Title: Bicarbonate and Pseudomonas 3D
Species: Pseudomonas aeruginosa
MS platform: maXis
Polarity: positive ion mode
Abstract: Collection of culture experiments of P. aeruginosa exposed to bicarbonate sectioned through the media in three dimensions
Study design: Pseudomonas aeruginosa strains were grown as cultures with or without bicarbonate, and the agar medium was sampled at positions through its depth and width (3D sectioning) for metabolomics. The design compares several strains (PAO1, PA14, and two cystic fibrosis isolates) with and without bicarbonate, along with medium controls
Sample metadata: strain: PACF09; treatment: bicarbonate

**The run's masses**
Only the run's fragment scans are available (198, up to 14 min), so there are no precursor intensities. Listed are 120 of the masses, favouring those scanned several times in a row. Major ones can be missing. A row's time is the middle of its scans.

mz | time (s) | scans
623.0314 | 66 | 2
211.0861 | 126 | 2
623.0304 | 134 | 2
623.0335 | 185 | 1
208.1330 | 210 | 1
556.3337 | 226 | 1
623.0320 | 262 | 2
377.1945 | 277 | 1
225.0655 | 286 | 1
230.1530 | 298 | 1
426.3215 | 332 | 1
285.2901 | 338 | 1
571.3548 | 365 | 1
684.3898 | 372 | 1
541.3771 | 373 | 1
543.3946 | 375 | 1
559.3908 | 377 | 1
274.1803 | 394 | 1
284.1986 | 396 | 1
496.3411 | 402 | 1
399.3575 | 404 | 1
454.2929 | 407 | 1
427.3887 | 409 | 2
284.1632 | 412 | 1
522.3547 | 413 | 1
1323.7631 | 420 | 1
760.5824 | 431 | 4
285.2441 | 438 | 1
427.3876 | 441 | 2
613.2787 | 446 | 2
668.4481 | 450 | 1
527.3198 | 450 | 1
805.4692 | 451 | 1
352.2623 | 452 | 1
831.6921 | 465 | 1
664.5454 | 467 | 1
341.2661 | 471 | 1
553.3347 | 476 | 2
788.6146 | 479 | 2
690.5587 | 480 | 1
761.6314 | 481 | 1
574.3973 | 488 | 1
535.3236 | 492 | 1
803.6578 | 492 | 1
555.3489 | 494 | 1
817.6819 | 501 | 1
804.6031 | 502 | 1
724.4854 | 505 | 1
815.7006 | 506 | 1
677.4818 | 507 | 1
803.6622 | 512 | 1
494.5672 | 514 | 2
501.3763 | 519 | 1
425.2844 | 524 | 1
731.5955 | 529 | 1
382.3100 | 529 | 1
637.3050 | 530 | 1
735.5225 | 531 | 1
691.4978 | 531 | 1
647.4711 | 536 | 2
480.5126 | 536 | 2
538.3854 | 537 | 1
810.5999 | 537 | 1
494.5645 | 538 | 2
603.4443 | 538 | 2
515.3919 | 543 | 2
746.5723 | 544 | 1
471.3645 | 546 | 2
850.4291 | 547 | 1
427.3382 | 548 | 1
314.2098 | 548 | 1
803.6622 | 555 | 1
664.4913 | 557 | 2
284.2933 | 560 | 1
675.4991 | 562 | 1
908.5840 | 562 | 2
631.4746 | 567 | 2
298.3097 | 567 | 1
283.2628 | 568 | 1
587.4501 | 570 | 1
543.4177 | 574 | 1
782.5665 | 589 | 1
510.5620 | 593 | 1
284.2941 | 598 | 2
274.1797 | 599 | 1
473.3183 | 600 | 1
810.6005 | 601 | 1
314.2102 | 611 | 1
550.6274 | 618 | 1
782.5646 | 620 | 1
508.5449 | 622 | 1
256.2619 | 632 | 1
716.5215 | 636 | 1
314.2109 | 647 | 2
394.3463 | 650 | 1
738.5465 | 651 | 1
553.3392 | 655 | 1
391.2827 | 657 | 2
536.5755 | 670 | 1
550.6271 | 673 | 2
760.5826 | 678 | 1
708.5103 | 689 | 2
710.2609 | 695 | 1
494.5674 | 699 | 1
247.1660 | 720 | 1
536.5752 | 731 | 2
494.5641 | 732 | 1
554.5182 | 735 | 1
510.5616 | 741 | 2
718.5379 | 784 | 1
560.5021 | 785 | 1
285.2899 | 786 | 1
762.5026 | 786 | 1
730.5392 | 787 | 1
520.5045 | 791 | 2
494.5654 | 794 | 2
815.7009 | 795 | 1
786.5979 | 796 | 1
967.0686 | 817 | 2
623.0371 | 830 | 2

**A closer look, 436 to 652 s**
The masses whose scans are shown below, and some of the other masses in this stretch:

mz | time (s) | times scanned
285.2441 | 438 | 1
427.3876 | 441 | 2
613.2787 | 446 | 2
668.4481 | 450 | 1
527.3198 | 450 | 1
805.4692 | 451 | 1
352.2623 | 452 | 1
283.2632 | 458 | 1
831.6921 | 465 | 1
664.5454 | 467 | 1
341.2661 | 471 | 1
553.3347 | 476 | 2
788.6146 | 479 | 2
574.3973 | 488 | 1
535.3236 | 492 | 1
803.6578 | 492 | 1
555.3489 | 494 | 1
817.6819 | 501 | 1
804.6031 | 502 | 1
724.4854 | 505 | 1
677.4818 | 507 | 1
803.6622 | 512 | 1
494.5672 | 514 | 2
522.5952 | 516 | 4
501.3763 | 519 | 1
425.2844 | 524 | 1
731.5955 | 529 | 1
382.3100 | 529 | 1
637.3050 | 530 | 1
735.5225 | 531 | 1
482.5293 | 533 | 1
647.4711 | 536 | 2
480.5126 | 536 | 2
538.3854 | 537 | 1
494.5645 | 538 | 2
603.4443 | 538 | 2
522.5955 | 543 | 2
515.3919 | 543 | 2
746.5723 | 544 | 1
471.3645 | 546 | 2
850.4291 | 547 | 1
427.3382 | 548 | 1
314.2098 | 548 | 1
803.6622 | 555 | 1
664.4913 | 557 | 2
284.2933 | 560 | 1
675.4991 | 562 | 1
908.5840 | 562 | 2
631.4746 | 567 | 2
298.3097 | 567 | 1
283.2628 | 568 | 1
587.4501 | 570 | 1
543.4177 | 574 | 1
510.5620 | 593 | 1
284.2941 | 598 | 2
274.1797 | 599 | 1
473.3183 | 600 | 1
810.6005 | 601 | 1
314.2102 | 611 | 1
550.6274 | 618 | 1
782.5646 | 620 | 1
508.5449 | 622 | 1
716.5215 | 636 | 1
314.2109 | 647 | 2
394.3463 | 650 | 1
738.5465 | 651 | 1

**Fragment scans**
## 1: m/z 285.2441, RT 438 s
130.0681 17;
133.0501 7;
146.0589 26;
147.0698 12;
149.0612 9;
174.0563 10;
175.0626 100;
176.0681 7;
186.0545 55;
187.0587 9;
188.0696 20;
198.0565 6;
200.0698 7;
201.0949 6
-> Tentative composition C17H33O3+. A better scan would help confirm this. Much of the strong signal is not assigned to this ion.

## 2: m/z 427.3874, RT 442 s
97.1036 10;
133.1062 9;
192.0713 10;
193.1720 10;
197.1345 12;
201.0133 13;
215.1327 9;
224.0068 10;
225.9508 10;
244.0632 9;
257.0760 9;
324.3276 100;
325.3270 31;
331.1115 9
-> Likely formula C25H50N2O3 ([M+H]+, ion C25H51N2O3+). A better scan would help confirm this. Confidence 0.78.
Possible structures for C25H50N2O3 [M+H]+ (probability): carboxymethyl-dimethyl-[3-(octadecanoylamino)propyl]azanium, CCCCCCCCCCCCCCCCCC(=O)NCCC[N+](C)(C)CC(=O)[O-] (36%); CC(C)CCCCCCCCCCCCCCC(=O)NCCC[N+](C)(C)CC(=O)[O-] (8%); none of these (56%)
Peak assignments: 324.3276 C21H42NO+

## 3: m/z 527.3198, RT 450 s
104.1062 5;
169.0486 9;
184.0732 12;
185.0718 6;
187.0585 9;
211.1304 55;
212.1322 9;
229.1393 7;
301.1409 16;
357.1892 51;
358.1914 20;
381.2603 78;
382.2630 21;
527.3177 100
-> [M+Na]+ of C26H48O9; probably Rha-C10-C10, CCCCCCCC(CC(=O)O)OC(=O)CC(CCCCCCC)OC1OC(C)C(O)C(O)C1O or a near isomer. Confidence 0.77. Likely class: Fatty Acyls.
Peak assignments: 169.0486 C8H9O4+; 211.1304 C10H20NaO3+; 229.1393 C10H22NaO4+; 381.2603 C20H38NaO5+; 527.3177 C26H48NaO9+ (precursor)

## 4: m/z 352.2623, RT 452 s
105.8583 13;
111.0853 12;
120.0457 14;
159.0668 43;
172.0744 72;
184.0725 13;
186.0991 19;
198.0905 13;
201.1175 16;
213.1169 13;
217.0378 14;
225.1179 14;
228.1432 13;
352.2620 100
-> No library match. No formula scored well.

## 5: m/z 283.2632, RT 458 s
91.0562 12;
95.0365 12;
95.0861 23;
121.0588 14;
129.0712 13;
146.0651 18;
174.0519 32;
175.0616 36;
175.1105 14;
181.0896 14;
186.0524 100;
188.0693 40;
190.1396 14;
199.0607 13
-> Tentative composition C18H35O2+. Much of the strong signal is not assigned to this ion.

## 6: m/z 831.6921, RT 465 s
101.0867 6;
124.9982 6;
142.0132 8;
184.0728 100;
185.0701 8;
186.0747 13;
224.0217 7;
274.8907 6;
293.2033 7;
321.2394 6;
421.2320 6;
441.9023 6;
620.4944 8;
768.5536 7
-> Tentative composition C47H96N2O7P+. Confidence 0.74.
Peak assignments: 124.9982 C4HN2O3+; 142.0132 C5H4NO4+; 184.0728 C5H15NO4P+; 185.0701 C11H9N2O+

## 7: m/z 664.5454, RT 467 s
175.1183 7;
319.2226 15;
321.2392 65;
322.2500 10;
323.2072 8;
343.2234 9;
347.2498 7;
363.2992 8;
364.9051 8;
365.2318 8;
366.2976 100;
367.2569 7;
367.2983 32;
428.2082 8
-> Tentative composition C40H74NO6+. A better scan would help confirm this.

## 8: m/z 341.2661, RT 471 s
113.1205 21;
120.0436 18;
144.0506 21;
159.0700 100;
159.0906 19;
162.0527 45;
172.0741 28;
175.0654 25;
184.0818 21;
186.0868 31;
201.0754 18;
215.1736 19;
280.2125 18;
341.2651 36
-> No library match. No formula scored well.

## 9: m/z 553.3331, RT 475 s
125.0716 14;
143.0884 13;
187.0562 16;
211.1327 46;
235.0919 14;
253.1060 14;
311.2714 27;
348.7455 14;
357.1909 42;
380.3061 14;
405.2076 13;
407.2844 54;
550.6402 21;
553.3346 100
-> Tentative composition C26H45N6O7+. The call may need more than this one scan. Confidence 0.52.
Peak assignments: 125.0716 C6H9N2O+; 211.1327 C12H19O3+; 357.1909 C18H29O7+; 380.3061 C25H38N3+; 405.2076 C15H29N6O7+; 407.2844 C18H39N4O6+; 553.3346 C26H45N6O7+ (precursor)

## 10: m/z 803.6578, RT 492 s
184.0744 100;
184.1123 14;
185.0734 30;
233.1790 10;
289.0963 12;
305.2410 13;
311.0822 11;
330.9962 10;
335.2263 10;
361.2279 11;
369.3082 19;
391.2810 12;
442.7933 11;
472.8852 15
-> Tentative composition C45H92N2O7P+. A better scan would help confirm this. Confidence 0.71.
Peak assignments: 184.1123 C13H14N+; 369.3082 C21H41N2O3+

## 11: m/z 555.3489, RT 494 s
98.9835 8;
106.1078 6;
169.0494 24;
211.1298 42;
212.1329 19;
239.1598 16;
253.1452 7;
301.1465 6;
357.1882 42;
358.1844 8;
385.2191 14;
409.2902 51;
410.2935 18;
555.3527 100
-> Tentatively CCCCCCCCCC(CC(=O)O)OC(=O)CC(CCCCCCC)OC1OC(C)C(O)C(O)C1O or a related isomer (C28H52O9, [M+Na]+). Confidence 0.51. Likely class: Fatty Acyls. A better scan would help confirm this.
Possible structures for C28H52O9 [M+Na]+ (probability): CCCCCCCCCC(CC(=O)O)OC(=O)CC(CCCCCCC)OC1OC(C)C(O)C(O)C1O (32%); CCCCCCCCCC(CC(=O)OC(CCCCCCC)CC(=O)O)OC1OC(C)C(O)C(O)C1O (12%); none of these (56%)
Peak assignments: 169.0494 C8H9O4+; 211.1298 C10H20NaO3+; 239.1598 C12H24NaO3+; 301.1465 C11H25O9+; 409.2902 C22H42NaO5+; 555.3527 C28H52NaO9+ (precursor)

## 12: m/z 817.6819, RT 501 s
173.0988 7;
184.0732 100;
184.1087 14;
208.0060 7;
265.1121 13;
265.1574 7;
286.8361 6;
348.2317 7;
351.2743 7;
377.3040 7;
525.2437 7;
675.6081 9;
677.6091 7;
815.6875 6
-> Likely formula C46H90NO7P ([M+NH4]+, ion C46H94N2O7P+). Confidence 0.74.
Peak assignments: 184.0732 C5H15NO4P+; 184.1087 C6H19NO3P+; 377.3040 C24H41O3+

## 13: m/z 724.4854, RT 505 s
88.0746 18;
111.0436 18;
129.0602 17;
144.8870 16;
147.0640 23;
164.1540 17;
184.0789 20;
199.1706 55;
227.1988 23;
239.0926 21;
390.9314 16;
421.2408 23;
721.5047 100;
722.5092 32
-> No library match. No formula scored well. Low-mass fragments fit 88.0746 C4H10NO+.

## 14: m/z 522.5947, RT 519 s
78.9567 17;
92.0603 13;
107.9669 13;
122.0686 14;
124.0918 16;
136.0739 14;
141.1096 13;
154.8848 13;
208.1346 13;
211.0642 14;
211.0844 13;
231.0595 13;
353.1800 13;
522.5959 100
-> Tentative composition C36H76N+. A better scan would help confirm this. Much of the strong signal is not assigned to this ion.

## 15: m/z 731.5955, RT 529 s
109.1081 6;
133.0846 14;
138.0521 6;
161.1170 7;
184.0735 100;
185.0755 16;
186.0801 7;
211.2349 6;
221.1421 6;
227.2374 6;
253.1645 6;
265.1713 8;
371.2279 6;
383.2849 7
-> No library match. No formula scored well.

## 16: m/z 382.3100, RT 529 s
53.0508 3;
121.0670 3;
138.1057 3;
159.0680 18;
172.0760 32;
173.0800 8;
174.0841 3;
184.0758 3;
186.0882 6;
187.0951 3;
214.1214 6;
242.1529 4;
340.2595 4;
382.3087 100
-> Tentative composition C26H40NO+. Confidence 0.57.
Possible structures for C26H39NO [M+H]+ (probability): 1-propyl-2-[(E)-tetradec-1-enyl]quinolin-4-one, CCCCCCCCCCCCC=Cc1cc(=O)c2ccccc2n1CCC (9%); 2-[(E)-dodec-1-enyl]-1-pentylquinolin-4-one, CCCCCCCCCCC=Cc1cc(=O)c2ccccc2n1CCCCC (8%); none of these (83%)
Peak assignments: 159.0680 C10H9NO+•; 172.0760 C11H10NO+; 184.0758 C12H10NO+; 214.1214 C14H16NO+; 242.1529 C16H20NO+; 382.3087 C26H40NO+ (precursor)

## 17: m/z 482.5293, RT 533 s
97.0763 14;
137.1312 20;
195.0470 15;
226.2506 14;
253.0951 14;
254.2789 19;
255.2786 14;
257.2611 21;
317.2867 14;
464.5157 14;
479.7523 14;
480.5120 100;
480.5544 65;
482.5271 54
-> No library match. No formula scored well. Mass differences fit H2O to 464.5157. Low-mass fragments fit 97.0763 C5H9N2+.

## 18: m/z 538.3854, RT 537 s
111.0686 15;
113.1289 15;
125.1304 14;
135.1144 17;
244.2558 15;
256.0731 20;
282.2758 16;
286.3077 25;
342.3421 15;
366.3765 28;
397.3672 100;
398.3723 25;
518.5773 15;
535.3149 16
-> Tentative composition C27H57NO7P+.

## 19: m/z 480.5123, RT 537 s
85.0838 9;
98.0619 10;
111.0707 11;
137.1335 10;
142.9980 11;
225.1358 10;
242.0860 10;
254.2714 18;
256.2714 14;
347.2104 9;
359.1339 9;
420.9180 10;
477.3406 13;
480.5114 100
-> Tentative composition C32H66NO+. A better scan would help confirm this.

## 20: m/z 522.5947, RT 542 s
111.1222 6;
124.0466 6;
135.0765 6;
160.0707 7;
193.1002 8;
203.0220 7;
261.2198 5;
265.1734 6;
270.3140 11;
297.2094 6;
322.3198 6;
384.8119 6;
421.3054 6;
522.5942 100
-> Tentative composition C36H76N+. A better scan would help confirm this.

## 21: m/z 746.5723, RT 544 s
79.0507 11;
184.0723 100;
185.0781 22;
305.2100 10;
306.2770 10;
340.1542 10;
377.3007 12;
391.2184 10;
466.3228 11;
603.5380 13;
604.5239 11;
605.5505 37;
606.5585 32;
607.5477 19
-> Tentative composition C41H81NO8P+. Confidence 0.86. Likely class: Glycerophospholipids.
Peak assignments: 184.0723 C5H15NO4P+; 305.2100 C19H29O3+; 306.2770 C20H36NO+; 603.5380 C39H71O4+; 605.5505 C39H73O4+; 606.5585 C35H77NO4P+

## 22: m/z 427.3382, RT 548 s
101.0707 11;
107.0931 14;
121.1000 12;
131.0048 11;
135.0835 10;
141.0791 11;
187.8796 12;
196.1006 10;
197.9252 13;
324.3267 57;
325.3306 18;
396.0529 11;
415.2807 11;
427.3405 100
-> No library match. No formula scored well. Low-mass fragments fit 101.0707 C4H9N2O+.

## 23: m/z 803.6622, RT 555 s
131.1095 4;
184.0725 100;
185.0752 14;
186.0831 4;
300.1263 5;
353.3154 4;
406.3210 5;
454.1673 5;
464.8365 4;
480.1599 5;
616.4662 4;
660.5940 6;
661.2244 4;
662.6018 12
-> The ion is C45H92N2O7P+. Confidence 0.97. Likely class: Glycerophospholipids.
Peak assignments: 184.0725 C5H15NO4P+; 353.3154 C21H41N2O2+; 616.4662 C34H67NO6P+; 660.5940 C42H78NO4+

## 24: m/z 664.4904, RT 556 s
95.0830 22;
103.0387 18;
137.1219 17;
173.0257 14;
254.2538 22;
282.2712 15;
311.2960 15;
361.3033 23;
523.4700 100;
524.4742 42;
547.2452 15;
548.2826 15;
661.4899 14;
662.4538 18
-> Lipid: PE 30:0 (C35H70NO8P, [M+H]+). Sum composition; the individual chains are not resolved.
Peak assignments: 103.0387 C4H7O3+; 311.2960 C20H39O2+; 523.4700 C33H63O4+

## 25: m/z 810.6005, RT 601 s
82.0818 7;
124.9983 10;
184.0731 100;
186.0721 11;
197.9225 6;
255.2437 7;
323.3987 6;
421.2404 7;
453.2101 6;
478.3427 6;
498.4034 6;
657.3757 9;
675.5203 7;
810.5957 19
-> Level 3: PC 38:4 | C46H84NO8P | [M+H]+.
Peak assignments: 184.0731 C5H15NO4P+; 478.3427 C28H49NO3P+; 498.4034 C29H57NO3P+; 810.5957 C46H85NO8P+ (precursor)

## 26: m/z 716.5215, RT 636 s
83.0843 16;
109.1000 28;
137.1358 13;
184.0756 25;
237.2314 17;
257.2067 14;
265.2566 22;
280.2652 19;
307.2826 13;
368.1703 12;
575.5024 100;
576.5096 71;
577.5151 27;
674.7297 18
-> The ion is C39H75NO8P+. Confidence 0.99. Likely class: Glycerophospholipids.
Peak assignments: 83.0843 C6H11+; 109.1000 C8H13+; 184.0756 C12H10NO+; 280.2652 C18H34NO+; 575.5024 C37H67O4+; 576.5096 C33H71NO4P+

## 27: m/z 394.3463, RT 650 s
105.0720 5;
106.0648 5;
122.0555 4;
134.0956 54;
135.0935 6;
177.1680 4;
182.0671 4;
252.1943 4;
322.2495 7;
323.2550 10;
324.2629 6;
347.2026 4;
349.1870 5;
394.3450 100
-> Likely formula C28H43N ([M+H]+, ion C28H44N+). Confidence 0.90. Likely class: Benzene and substituted derivatives.
Peak assignments: 106.0648 C7H8N+; 134.0956 C9H12N+; 394.3450 C28H44N+ (precursor)

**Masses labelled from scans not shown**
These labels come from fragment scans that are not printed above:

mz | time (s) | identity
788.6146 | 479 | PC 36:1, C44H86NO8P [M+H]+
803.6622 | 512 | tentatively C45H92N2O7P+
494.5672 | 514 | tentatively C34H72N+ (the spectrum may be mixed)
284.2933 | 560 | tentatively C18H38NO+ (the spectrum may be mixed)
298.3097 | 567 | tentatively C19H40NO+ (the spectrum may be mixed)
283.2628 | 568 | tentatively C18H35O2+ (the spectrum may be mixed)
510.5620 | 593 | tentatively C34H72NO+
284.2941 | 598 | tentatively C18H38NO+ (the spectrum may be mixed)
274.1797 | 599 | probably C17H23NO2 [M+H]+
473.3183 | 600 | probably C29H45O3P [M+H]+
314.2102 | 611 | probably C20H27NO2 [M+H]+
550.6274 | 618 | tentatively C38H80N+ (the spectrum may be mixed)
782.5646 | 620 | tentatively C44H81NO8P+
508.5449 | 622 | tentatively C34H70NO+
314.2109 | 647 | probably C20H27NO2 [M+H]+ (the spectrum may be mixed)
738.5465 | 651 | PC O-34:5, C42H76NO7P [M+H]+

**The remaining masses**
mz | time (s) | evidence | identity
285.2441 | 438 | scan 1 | tentatively C17H33O3+ (the spectrum may be mixed)
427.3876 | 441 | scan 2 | probably C25H50N2O3 [M+H]+
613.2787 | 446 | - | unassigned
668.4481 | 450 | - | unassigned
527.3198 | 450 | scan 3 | likely Rha-C10-C10 or an isomer, C26H48O9 [M+Na]+
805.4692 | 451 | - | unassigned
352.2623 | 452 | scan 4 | unassigned
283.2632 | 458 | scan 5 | tentatively C18H35O2+ (the spectrum may be mixed)
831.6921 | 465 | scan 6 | tentatively C47H96N2O7P+
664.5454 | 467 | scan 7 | tentatively C40H74NO6+
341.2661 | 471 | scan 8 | unassigned
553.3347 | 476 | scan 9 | tentatively C26H45N6O7+
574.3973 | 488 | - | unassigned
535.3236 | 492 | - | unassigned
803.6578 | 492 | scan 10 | tentatively C45H92N2O7P+
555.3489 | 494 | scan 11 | tentatively CCCCCCCCCC(CC(=O)O)OC(=O)CC(CCCCCCC)OC1OC(C)C(O)C(O)C1O or an isomer, C28H52O9 [M+Na]+
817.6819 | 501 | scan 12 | probably C46H90NO7P [M+NH4]+
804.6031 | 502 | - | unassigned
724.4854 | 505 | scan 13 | unassigned
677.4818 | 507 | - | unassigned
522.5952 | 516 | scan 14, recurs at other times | tentatively C36H76N+ (the spectrum may be mixed) (perhaps background, or a peak's tail)
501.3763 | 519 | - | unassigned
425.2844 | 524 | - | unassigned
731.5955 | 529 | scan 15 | unassigned
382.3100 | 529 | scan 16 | tentatively C26H40NO+
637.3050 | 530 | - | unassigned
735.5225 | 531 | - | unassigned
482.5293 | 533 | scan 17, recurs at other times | unassigned (perhaps background, or a peak's tail)
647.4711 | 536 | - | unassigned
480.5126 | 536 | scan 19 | tentatively C32H66NO+
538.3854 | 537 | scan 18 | tentatively C27H57NO7P+
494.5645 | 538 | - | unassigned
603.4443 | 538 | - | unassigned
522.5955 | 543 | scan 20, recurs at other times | tentatively C36H76N+ (perhaps background, or a peak's tail)
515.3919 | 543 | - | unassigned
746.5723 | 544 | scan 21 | tentatively C41H81NO8P+
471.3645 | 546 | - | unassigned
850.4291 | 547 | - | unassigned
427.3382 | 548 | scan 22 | unassigned
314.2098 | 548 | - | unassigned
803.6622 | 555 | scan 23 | C45H92N2O7P+
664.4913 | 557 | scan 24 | PE 30:0, C35H70NO8P [M+H]+
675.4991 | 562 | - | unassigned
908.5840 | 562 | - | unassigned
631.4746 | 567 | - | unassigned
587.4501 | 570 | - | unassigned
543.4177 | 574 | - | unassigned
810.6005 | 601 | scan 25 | PC 38:4, C46H84NO8P [M+H]+
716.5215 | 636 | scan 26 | C39H75NO8P+
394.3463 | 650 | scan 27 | probably C28H43N [M+H]+